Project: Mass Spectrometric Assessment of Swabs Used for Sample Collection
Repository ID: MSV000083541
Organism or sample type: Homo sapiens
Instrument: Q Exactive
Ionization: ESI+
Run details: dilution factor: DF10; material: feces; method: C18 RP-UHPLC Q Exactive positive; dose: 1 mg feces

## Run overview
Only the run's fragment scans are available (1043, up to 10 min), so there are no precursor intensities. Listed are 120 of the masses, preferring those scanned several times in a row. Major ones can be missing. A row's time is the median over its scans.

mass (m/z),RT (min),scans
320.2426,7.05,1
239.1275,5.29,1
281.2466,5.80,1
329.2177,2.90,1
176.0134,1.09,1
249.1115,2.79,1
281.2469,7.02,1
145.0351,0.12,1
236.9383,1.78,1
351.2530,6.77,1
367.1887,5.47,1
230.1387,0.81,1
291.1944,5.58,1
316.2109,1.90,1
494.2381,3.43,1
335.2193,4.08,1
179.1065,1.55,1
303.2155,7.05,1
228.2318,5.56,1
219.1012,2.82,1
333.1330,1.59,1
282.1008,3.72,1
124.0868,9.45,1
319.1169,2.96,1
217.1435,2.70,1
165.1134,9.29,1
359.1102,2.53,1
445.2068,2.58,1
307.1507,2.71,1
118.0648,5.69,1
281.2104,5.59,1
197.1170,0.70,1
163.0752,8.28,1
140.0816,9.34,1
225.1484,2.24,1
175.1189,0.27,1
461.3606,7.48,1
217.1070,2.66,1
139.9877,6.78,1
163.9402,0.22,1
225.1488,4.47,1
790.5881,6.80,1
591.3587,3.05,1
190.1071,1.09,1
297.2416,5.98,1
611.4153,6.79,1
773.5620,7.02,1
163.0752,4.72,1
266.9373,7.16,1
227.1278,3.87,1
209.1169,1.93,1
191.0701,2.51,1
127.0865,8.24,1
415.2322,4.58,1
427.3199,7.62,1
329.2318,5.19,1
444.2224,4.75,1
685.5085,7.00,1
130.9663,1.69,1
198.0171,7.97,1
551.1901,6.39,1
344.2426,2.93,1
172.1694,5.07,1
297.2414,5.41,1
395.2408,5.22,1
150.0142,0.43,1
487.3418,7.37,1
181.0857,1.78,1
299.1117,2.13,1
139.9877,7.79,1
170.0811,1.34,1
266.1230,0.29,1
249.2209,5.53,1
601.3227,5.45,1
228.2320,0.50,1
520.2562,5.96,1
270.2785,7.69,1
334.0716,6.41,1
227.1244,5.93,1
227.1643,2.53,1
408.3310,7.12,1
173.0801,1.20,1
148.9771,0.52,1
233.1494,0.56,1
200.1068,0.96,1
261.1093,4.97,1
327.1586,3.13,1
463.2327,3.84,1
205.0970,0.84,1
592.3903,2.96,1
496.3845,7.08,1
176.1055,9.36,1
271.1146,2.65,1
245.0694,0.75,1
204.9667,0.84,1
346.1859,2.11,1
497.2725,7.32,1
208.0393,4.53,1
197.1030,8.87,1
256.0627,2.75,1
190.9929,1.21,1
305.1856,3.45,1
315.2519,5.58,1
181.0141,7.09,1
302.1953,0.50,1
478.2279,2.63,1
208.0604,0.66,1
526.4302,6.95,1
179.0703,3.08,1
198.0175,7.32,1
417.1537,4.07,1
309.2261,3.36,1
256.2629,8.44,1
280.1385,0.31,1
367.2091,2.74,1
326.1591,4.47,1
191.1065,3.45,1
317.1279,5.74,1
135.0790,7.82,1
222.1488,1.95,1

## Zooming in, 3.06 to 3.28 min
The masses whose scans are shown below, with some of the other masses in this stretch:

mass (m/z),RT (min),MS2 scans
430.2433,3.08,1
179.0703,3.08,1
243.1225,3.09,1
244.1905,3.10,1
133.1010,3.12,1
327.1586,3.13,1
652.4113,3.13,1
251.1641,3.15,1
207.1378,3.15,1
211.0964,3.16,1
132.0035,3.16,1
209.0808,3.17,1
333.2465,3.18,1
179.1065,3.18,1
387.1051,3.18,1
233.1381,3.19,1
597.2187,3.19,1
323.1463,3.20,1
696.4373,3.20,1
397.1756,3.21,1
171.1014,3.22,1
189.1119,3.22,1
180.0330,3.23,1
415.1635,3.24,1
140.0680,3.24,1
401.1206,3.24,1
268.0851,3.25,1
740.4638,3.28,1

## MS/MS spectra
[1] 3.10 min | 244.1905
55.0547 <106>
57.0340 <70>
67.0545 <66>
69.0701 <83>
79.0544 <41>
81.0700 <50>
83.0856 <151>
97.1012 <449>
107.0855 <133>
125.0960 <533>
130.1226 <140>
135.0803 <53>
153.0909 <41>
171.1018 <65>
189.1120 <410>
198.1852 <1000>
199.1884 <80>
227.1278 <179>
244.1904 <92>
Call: Fragments: 198.1852 C12H24NO+, 125.0960 C8H13O+, 97.1012 C7H13+. Ion C13H26NO3+, likely [M+H]+ of C13H25NO3; structure open. (p = 0.97)

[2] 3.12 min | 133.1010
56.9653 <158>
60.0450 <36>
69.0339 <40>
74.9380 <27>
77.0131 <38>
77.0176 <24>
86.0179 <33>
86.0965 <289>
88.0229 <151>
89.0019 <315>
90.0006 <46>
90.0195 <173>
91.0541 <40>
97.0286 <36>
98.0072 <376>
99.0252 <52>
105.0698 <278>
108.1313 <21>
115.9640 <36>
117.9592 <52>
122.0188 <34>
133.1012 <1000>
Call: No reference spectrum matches. No confident formula. Losses from the precursor: C2H4 to 105.0698, C3H6 to 91.0541. By mass alone: 105.0698 C8H9+, 91.0541 C7H7+.

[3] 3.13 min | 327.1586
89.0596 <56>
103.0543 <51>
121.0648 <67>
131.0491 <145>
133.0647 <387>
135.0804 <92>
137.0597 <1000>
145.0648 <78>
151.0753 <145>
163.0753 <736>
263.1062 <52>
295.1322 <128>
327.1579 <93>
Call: Composition C20H23O4+; not identified further. (p = 1.00)

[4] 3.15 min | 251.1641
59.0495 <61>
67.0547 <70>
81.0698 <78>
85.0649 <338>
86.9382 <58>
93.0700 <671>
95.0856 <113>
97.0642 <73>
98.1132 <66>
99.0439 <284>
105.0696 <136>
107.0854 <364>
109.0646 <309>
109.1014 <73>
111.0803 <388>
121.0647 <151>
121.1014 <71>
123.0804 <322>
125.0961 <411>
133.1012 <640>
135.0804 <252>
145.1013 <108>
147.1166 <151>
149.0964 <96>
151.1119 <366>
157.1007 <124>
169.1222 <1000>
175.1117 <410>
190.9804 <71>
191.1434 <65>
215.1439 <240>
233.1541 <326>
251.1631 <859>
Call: Composition C15H23O3+; not identified further. (p = 1.00)

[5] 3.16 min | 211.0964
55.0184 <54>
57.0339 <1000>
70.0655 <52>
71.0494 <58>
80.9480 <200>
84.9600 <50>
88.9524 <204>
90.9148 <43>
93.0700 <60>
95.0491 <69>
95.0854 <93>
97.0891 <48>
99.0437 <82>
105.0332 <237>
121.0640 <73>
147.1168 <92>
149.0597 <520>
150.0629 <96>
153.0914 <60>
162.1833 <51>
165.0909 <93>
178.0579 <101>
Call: Peaks explained: 165.0909 C10H13O2+, 149.0597 C9H9O2+, 105.0332 C7H5O+, 99.0437 C5H7O2+, 95.0854 C7H11+, 57.0339 C3H5O+. Composition C11H15O4+; not identified further. (p = 0.96)

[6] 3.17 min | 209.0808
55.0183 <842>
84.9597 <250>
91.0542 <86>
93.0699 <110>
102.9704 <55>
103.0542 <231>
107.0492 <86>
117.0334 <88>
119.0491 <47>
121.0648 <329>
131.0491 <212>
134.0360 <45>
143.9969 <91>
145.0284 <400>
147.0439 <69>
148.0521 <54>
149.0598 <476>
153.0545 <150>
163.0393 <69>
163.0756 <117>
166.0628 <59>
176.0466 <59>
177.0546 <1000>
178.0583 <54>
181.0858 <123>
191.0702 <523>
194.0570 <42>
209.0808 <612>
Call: Level 2: Sinapaldehyde | C11H12O4 | [M+H]+ | COc1cc(C=CC=O)cc(OC)c1O. Compound class: Phenols.

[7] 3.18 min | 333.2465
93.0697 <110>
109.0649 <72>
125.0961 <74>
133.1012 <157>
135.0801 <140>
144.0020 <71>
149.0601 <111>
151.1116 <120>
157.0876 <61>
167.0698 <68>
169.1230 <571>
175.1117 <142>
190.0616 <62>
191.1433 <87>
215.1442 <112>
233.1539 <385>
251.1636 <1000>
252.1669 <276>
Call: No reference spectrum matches. No confident formula. By mass alone: 133.1012 C10H13+, 125.0961 C8H13O+, 109.0649 C7H9O+, 93.0697 C7H9+.

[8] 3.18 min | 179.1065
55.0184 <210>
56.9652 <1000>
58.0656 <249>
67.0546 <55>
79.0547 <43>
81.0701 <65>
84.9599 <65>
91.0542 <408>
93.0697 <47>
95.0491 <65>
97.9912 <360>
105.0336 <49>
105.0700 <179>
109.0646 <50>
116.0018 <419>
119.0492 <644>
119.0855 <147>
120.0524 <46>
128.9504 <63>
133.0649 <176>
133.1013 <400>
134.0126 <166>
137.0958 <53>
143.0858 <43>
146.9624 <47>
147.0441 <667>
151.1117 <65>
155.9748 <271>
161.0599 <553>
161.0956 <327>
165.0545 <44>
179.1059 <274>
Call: Fragment formulas: 133.1013 C10H13+, 119.0492 C8H7O+, 91.0542 C7H7+. Composition C11H15O2+; not identified further. Possibly formed in the source.

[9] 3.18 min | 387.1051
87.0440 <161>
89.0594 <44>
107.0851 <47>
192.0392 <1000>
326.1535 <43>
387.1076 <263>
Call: Fragment formulas: 107.0851 C8H11+, 87.0440 C4H7O2+. Composition C18H20NaO8+; not identified further. (p = 0.91)

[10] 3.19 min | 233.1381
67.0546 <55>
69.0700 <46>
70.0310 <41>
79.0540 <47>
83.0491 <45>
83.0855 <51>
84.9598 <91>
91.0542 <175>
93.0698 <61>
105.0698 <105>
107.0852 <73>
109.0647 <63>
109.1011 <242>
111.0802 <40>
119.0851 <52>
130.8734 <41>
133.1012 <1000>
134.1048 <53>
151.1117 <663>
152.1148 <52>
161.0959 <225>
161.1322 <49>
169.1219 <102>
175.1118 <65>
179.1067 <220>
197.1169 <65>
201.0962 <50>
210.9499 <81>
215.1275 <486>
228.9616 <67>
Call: Fragments: 151.1117 C10H15O+, 133.1012 C10H13+. Level 3: related to the [M+H]+ ion of Hydroxysebacic acid, O=C(O)CCCCCCC(O)CC(=O)O, with +CH2 (+14.0157 Da). (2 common, 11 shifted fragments) That gives C11H20O5 ([M+H]+). The formula is firmer than the structure.

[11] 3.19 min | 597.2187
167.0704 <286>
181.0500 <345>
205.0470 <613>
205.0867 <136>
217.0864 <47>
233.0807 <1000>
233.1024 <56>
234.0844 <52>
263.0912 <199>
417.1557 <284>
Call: Assigned product ions: 417.1557 C22H25O8+, 233.0807 C13H13O4+, 181.0500 C9H9O4+, 167.0704 C9H11O3+. Ion C28H37O14+, likely [M+H]+ of C28H36O14; structure open. (p = 0.91) Likely class: Lignan glycosides.

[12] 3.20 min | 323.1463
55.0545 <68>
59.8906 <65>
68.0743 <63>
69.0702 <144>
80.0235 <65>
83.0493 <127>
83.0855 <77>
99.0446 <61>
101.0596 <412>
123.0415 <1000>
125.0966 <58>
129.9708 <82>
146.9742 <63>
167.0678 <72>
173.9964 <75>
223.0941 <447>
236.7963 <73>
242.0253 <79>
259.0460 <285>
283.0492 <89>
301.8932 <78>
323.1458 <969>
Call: Fragments: 223.0941 C10H16NaO4+, 123.0415 C5H8NaO2+, 101.0596 C5H9O2+. Composition C15H24NaO6+; not identified further. (p = 0.93)

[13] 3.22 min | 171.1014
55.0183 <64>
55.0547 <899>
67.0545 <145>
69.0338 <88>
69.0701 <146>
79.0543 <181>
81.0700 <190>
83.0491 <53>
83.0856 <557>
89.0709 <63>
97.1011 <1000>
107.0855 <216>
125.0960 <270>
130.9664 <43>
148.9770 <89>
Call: Assigned product ions: 125.0960 C8H13O+, 107.0855 C8H11+, 97.1011 C7H13+, 83.0856 C6H11+, 81.0700 C6H9+, 55.0547 C4H7+. Composition C9H15O3+; not identified further. (p = 1.00) Likely class: Lactones.

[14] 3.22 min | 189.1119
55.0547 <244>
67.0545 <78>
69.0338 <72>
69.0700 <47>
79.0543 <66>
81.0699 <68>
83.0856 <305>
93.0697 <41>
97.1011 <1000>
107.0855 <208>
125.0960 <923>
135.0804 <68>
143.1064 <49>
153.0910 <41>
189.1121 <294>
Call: Fragments: 125.0960 C8H13O+, 97.1011 C7H13+. C9H16O4, seen as [M+H]+. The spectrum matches Azelaic acid, O=C(O)CCCCCCCC(=O)O (MSI level 2). (Lipids and lipid-like molecules > Fatty Acyls)

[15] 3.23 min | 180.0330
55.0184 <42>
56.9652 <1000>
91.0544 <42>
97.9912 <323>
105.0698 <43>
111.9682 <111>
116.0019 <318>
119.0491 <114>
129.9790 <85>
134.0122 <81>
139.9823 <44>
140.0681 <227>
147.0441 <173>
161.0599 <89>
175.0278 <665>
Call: Probably not a sample metabolite as such: calcium adduct ion, CaC7H10NO2+. (p = 0.52)

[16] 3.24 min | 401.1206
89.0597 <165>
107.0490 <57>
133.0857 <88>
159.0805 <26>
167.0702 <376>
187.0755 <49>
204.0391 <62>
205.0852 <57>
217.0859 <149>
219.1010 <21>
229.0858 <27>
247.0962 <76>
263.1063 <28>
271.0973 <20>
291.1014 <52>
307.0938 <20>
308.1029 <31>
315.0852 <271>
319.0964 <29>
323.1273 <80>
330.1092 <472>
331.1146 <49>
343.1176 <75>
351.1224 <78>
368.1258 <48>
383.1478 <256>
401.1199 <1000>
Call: Reads as metal adduct ion. (p = 0.50)

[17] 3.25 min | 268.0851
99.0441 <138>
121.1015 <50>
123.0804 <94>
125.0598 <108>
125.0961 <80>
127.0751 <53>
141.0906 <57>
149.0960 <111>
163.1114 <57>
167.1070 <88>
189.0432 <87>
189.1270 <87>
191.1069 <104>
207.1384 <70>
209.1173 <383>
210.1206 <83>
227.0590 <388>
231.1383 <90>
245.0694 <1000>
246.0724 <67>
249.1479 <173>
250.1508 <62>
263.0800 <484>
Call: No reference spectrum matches. No confident formula. By mass alone: 125.0961 C8H13O+, 125.0598 C7H9O2+, 99.0441 C5H7O2+.

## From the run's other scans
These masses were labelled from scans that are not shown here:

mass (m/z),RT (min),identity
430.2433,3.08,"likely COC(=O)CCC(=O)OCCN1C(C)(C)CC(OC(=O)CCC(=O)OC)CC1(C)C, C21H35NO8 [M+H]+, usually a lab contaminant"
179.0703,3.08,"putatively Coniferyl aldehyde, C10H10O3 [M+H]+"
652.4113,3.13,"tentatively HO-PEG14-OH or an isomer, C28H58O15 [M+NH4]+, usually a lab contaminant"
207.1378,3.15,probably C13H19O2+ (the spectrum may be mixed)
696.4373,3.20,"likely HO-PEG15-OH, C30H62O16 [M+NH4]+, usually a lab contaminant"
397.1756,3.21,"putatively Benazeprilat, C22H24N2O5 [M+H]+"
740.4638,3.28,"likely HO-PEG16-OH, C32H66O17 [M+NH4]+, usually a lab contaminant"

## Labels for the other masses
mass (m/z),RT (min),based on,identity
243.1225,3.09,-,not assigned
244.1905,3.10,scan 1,probably C13H25NO3 [M+H]+
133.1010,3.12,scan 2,not assigned
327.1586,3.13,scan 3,C20H23O4+
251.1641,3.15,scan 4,C15H23O3+
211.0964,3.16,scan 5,C11H15O4+
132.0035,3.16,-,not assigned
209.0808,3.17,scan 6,"putatively Sinapaldehyde, C11H12O4 [M+H]+"
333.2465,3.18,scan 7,not assigned
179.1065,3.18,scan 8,probably C11H15O2+
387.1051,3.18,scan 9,C18H20NaO8+
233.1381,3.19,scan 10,probably C11H20O5 [M+H]+
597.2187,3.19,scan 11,probably C28H36O14 [M+H]+
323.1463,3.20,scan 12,C15H24NaO6+
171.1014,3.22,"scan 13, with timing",probably [M+H-H2O]+ of the molecule that gives 189.1119 (putatively Azelaic acid)
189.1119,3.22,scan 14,"putatively Azelaic acid, C9H16O4 [M+H]+"
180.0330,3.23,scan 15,probably a calcium adduct ion
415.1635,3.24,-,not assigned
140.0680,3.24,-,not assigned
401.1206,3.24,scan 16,probably a metal adduct ion
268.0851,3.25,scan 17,not assigned

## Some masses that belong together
- At 3.22 min, 2 masses probably come from one molecule, putatively Azelaic acid (C9H16O4): 189.1119 [M+H]+ and 171.1014 [M+H-H2O]+.